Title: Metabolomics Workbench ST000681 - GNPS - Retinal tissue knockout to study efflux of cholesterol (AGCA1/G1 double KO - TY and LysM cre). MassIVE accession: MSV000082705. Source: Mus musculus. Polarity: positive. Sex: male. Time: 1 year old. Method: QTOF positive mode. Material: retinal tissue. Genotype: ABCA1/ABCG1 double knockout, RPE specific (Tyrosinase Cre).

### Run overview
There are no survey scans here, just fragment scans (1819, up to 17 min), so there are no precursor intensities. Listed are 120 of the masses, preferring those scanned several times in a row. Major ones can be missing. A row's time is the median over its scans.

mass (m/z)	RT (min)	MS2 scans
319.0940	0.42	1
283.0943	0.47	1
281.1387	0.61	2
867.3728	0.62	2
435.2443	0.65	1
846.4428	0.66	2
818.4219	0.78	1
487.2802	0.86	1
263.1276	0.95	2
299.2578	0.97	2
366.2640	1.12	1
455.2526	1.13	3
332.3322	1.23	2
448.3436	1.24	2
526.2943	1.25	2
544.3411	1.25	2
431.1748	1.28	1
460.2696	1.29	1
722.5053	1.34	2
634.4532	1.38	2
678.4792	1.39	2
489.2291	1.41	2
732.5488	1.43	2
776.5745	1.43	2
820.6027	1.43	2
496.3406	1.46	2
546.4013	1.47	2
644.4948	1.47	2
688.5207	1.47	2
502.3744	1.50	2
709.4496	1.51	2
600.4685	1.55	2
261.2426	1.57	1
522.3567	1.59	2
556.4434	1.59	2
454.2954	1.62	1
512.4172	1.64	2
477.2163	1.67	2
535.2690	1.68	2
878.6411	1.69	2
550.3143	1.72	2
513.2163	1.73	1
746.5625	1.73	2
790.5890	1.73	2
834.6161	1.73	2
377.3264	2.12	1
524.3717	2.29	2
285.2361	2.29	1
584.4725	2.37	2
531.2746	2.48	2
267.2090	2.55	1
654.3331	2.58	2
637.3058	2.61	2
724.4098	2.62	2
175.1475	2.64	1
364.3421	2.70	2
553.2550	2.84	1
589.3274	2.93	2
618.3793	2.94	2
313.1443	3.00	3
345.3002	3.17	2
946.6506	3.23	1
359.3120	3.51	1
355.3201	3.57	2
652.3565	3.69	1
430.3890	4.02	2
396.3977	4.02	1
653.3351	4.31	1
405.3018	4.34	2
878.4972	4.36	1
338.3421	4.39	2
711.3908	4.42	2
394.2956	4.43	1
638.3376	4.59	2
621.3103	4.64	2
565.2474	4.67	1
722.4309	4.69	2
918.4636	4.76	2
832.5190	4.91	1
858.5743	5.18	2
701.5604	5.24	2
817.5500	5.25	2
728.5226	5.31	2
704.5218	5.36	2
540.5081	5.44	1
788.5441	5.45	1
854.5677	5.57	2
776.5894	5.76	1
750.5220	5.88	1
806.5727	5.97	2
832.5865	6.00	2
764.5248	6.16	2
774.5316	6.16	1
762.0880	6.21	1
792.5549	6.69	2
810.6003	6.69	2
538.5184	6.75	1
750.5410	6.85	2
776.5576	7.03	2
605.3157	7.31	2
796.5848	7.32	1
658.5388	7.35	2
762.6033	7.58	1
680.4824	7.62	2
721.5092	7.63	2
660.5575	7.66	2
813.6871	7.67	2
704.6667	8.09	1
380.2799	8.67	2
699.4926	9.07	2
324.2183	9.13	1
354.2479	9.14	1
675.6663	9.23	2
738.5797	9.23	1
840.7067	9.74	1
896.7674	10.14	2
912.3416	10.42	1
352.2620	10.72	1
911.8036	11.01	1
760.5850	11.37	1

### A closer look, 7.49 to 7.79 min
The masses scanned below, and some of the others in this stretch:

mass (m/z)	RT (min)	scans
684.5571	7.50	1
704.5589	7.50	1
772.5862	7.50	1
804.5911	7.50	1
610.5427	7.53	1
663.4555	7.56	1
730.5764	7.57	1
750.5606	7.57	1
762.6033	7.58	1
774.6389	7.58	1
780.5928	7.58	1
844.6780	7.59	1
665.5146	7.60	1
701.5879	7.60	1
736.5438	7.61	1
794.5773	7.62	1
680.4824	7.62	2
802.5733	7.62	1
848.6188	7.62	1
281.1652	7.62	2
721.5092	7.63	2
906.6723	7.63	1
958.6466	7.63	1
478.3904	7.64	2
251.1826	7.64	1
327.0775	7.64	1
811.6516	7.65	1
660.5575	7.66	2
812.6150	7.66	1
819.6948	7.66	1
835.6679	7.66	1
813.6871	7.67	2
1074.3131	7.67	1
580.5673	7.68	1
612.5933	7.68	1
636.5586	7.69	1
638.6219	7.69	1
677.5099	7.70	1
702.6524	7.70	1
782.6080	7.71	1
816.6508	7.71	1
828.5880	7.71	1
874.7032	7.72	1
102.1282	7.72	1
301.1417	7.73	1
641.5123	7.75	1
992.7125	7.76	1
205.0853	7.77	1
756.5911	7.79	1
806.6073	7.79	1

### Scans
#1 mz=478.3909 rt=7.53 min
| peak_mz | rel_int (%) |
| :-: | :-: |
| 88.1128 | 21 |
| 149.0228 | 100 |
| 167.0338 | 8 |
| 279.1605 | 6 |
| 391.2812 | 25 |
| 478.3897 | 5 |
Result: Assigned product ions: 391.2812 C24H39O4+, 279.1605 C16H23O4+, 167.0338 C8H7O4+, 149.0228 C8H5O3+, 88.1128 C5H14N+. Ion formula probably C29H52NO4+.

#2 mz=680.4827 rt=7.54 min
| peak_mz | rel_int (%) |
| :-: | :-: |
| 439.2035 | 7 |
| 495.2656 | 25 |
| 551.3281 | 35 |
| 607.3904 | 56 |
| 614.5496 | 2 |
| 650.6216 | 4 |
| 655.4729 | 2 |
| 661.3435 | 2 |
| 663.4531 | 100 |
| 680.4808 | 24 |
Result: Peaks explained: 663.4531 C42H64O4P+, 607.3904 C38H56O4P+, 551.3281 C34H48O4P+. Likely Tris(2,4-di-tert-butylphenyl)phosphate, CC(C)(C)c1ccc(OP(=O)(Oc2ccc(C(C)(C)C)cc2C(C)(C)C)Oc2ccc(C(C)(C)C)cc2C(C)(C)C)c(C(C)(C)C)c1 or a close isomer (C42H63O4P, [M+NH4]+).
Candidates for C42H63O4P [M+NH4]+, with the chance of each:
Tris(2,4-di-tert-butylphenyl)phosphate, CC(C)(C)c1ccc(OP(=O)(Oc2ccc(C(C)(C)C)cc2C(C)(C)C)Oc2ccc(C(C)(C)C)cc2C(C)(C)C)c(C(C)(C)C)c1: 0.42
tris(3,5-ditert-butylphenyl) phosphate, CC(C)(C)c1cc(OP(=O)(Oc2cc(C(C)(C)C)cc(C(C)(C)C)c2)Oc2cc(C(C)(C)C)cc(C(C)(C)C)c2)cc(C(C)(C)C)c1: 0.04
something else: 0.54

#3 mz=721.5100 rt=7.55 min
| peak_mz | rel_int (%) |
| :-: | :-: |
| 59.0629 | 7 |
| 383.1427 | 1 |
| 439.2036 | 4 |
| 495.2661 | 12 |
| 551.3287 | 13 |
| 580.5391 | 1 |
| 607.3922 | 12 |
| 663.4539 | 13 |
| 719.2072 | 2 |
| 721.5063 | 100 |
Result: Ion formula probably C44H70N2O4P+. Another ion of the same compound would help confirm this.

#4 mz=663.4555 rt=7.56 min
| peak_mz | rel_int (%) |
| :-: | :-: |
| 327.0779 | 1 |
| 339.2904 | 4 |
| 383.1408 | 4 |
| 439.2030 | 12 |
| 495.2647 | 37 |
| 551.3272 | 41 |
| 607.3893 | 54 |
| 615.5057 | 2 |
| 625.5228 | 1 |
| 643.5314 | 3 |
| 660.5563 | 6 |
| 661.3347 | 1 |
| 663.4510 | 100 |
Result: Appears at about the same time as scan 2, and the two masses fit one molecule, C42H63O4P, as [M+NH4]+ there and [M+H]+ here. Assigned ions: 607.3893 C38H56O4P+, 551.3272 C34H48O4P+. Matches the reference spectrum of Tris(2,4-di-tert-butylphenyl)phosphate. Formula C42H63O4P, ion [M+H]+, structure CC(C)(C)c1ccc(OP(=O)(Oc2ccc(C(C)(C)C)cc2C(C)(C)C)Oc2ccc(C(C)(C)C)cc2C(C)(C)C)c(C(C)(C)C)c1.

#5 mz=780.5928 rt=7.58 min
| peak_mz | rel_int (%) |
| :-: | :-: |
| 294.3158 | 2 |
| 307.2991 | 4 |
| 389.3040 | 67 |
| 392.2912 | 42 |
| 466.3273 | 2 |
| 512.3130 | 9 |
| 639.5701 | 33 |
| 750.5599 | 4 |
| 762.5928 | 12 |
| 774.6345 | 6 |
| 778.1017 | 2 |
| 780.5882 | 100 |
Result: Peaks explained: 639.5701 C43H75O3+, 392.2912 C20H43NO4P+, 389.3040 C25H41O3+. Tentatively the lipid PE O-40:5 (C45H82NO7P, [M+H]+).

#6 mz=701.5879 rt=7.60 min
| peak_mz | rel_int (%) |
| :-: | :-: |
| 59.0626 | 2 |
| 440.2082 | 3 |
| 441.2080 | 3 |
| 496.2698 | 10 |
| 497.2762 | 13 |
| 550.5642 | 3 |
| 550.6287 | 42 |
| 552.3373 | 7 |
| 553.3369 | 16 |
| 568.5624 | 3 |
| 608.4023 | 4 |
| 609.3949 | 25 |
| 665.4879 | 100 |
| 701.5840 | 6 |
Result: Ion formula probably C43H77N2O5+. Another ion of the same compound would help confirm this. Much of the strong signal is not assigned to this ion.

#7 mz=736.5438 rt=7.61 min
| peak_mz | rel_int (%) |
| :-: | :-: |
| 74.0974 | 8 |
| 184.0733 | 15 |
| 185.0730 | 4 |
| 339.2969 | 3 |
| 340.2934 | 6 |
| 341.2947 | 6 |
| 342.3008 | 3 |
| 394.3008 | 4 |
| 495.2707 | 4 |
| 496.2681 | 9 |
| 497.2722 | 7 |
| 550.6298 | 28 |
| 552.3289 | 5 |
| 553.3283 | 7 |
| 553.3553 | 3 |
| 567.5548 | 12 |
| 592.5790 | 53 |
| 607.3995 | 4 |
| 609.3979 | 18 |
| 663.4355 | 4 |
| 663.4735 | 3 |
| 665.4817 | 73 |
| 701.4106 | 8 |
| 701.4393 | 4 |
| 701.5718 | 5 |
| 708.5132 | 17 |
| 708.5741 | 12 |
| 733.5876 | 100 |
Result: Neutral losses: C2H4 to 708.5132. Fragments with one fitting formula: 74.0974 C4H12N+.

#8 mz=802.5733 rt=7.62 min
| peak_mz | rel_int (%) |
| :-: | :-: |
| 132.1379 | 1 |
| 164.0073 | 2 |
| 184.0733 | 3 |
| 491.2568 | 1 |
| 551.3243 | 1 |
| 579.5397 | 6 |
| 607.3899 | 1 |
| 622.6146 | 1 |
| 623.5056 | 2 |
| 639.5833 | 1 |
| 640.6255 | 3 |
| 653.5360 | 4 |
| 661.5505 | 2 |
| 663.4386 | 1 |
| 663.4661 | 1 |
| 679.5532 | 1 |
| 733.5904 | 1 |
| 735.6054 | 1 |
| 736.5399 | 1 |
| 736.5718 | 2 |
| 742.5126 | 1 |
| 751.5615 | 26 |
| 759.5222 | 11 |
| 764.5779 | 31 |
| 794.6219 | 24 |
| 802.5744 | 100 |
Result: Appears at about the same time as scan 5, and the two masses fit one molecule, C45H82NO7P, as [M+H]+ there and [M+Na]+ here. That would make the ion C45H82NNaO7P+.

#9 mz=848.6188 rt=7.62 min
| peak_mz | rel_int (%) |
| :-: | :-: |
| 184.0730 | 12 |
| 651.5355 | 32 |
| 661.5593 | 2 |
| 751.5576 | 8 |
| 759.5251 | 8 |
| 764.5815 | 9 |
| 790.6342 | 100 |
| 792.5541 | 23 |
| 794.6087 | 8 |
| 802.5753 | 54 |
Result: Peaks explained: 802.5753 C47H81NO7P+, 792.5541 C45H79NO8P+, 184.0730 C5H15NO4P+. Ion formula probably C49H87NO8P+.

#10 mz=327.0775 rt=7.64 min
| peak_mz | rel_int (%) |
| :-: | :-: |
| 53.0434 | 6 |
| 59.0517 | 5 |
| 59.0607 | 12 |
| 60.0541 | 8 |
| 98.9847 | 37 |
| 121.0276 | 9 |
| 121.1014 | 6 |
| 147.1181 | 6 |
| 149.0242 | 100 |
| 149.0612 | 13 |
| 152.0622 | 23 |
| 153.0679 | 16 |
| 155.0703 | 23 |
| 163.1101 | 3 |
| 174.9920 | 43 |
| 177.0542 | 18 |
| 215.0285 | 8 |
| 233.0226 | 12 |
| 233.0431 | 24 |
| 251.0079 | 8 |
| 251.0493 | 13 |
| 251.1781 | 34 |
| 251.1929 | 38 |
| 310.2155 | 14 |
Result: Fragments with one fitting formula: 147.1181 C11H15+, 121.1014 C9H13+, 59.0607 C2H7N2+.

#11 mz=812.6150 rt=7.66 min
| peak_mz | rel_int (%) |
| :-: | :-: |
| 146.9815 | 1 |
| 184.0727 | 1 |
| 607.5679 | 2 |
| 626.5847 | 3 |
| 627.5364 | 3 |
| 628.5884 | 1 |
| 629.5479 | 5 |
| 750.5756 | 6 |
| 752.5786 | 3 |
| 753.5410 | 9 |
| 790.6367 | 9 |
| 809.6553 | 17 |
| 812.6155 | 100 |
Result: Fragment formulas: 753.5410 C41H79NaO8P+, 146.9815 C2H5NaO4P+. Ion formula C44H88NNaO8P+; adduct and structure open.

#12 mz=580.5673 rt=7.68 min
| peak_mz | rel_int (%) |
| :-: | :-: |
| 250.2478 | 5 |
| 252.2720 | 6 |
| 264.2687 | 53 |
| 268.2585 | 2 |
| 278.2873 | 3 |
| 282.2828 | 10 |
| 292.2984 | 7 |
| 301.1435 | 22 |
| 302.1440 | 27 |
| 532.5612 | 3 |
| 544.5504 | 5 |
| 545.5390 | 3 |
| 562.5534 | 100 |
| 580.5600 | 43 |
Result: C37H74NO3+; most likely C37H73NO3 as [M+H]+. No structure assigned. A better scan would help confirm this.

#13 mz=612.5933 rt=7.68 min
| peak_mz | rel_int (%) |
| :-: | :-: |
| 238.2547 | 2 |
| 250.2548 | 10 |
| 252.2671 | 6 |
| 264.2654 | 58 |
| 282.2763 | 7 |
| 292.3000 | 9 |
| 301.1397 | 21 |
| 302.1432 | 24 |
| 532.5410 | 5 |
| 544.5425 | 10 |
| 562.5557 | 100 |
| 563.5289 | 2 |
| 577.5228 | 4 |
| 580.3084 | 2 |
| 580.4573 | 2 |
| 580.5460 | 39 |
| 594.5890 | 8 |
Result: Assigned ions: 562.5557 C37H72NO2+, 544.5425 C37H70NO+, 532.5410 C36H70NO+, 292.3000 C20H38N+, 252.2671 C17H34N+, 250.2548 C17H32N+. C38H78NO4+; most likely C38H77NO4 as [M+H]+. No structure assigned.

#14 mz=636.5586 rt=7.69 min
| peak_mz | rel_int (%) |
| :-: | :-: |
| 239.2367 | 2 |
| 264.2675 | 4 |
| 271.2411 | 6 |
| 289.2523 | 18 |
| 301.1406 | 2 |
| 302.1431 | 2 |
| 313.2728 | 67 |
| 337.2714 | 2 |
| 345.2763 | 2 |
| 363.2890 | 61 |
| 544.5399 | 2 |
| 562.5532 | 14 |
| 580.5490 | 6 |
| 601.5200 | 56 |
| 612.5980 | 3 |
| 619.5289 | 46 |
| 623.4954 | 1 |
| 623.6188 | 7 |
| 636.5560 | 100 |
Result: Assigned product ions: 363.2890 C23H39O3+, 313.2728 C19H37O3+. Ion formula C39H74NO5+; adduct and structure open.

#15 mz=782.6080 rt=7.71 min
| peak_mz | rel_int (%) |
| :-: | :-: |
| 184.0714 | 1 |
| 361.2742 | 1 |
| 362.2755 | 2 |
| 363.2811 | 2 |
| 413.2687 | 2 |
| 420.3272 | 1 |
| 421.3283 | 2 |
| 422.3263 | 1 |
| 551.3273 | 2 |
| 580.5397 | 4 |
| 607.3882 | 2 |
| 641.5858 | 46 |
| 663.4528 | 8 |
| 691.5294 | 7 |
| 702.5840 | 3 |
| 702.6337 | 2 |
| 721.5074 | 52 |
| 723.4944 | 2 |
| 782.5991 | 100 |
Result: Assigned ions: 702.5840 C40H81NO6P+, 641.5858 C43H77O3+. Ion formula probably C45H85NO7P+.

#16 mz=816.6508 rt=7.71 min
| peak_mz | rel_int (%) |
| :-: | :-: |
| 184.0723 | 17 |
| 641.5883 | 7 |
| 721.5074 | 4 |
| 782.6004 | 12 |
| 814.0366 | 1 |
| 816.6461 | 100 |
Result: Assigned ions: 782.6004 C45H85NO7P+, 641.5883 C43H77O3+, 184.0723 C5H15NO4P+. Level 3: PC 38:1 | C46H90NO8P | [M+H]+.

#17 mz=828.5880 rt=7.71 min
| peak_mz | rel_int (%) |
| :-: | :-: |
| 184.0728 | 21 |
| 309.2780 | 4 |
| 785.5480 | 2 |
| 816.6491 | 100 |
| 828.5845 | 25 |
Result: Ion formula C47H84NNaO7P+; adduct and structure open. Another ion of the same compound would help confirm this. Much of the strong signal is not assigned to this ion.

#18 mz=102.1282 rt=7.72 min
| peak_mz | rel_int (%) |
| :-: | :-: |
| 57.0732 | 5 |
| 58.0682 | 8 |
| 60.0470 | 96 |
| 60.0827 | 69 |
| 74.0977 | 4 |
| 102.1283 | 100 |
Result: Ion formula probably C6H16N+. Much of the strong signal is not assigned to this ion.

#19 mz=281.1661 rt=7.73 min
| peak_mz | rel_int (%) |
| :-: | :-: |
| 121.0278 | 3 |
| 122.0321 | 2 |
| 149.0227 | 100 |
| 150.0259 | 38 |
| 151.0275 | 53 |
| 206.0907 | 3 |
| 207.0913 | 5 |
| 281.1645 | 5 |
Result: C16H23O4+; most likely C16H22O4 as [M+H]+. No structure assigned. What was isolated is the M+2 isotope of that ion.

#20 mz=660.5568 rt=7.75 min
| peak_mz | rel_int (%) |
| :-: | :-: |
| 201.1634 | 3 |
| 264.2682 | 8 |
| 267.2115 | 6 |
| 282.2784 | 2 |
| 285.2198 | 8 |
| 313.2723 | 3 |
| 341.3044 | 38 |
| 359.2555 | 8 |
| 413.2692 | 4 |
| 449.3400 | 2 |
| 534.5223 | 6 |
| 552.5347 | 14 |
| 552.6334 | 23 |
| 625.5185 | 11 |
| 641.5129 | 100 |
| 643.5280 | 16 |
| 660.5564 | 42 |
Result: Fragments: 643.5280 C41H71O5+, 552.5347 C35H70NO3+, 341.3044 C21H41O3+. [M+NH4]+ of DG 18:0_20:5, C41H70O5 (rule-based lipid annotation).

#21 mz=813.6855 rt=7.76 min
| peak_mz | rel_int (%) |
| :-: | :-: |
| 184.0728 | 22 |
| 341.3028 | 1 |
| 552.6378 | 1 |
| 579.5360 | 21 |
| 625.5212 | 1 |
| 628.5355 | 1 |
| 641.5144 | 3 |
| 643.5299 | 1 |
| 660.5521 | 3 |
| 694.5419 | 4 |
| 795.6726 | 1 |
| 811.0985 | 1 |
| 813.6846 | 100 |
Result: Peaks explained: 341.3028 C21H41O3+, 184.0728 C5H15NO4P+. Lipid: SM 42:2;O2 (C47H93N2O6P, [M+H]+). Sum composition; the individual chains are not resolved.

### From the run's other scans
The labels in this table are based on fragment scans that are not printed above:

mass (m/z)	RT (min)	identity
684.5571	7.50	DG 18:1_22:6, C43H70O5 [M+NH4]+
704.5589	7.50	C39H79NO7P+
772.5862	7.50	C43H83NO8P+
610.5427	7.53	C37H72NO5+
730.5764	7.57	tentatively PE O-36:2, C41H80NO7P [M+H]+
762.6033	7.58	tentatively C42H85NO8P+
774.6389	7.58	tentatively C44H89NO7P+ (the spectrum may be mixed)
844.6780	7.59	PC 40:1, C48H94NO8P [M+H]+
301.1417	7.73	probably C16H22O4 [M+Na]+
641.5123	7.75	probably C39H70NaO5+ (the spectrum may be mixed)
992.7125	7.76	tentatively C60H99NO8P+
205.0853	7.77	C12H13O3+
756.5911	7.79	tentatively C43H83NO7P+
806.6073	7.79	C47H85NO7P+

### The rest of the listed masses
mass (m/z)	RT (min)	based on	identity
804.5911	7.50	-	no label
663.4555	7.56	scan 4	putatively Tris(2,4-di-tert-butylphenyl)phosphate, C42H63O4P [M+H]+, usually a lab contaminant
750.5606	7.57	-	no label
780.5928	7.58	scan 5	tentatively PE O-40:5, C45H82NO7P [M+H]+
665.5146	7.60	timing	probably [M+Na]+ of the molecule that gives 660.5575 (DG 18:0_20:5)
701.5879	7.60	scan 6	tentatively C43H77N2O5+ (the spectrum may be mixed)
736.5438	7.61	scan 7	no label
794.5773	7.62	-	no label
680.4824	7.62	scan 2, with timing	probably [M+NH4]+ of the molecule that gives 663.4555 (putatively Tris(2,4-di-tert-butylphenyl)phosphate), usually a lab contaminant
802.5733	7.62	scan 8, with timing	probably [M+Na]+ of the molecule that gives 780.5928 (tentatively PE O-40:5)
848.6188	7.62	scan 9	tentatively C49H87NO8P+
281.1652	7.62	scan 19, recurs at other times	perhaps an isotope peak of C16H23O4+ (perhaps background, or a peak's tail)
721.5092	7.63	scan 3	tentatively C44H70N2O4P+
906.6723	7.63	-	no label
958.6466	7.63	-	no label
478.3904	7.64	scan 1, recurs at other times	tentatively C29H52NO4+ (perhaps background, or a peak's tail)
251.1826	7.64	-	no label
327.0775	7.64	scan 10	no label
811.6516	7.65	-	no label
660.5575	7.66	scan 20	DG 18:0_20:5, C41H70O5 [M+NH4]+
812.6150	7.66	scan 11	probably C44H88NNaO8P+
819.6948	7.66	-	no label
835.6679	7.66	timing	probably [M+Na]+ of the molecule that gives 813.6871 (SM 42:2;O2)
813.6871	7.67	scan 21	SM 42:2;O2, C47H93N2O6P [M+H]+
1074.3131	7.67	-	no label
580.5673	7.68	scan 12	probably C37H73NO3 [M+H]+
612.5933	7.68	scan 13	probably C38H77NO4 [M+H]+
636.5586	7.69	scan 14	C39H74NO5+
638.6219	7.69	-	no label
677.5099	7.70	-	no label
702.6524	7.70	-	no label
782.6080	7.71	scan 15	tentatively C45H85NO7P+
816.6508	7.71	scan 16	PC 38:1, C46H90NO8P [M+H]+
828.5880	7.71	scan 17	probably C47H84NNaO7P+ (the spectrum may be mixed)
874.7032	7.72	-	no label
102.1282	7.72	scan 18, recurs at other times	tentatively C6H16N+ (the spectrum may be mixed) (perhaps background, or a peak's tail)

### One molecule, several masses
- At 7.56 min, 2 masses probably come from one molecule, putatively Tris(2,4-di-tert-butylphenyl)phosphate (C42H63O4P), usually a lab contaminant: 663.4555 [M+H]+ and 680.4824 [M+NH4]+.
- At 7.58 min, 2 masses probably come from one molecule, tentatively PE O-40:5 (C45H82NO7P): 780.5928 [M+H]+ and 802.5733 [M+Na]+.
- At 7.66 min, 2 masses probably come from one molecule, DG 18:0_20:5 (C41H70O5): 660.5575 [M+NH4]+ and 665.5146 [M+Na]+.
- At 7.67 min, 2 masses probably come from one molecule, SM 42:2;O2 (C47H93N2O6P): 813.6871 [M+H]+ and 835.6679 [M+Na]+.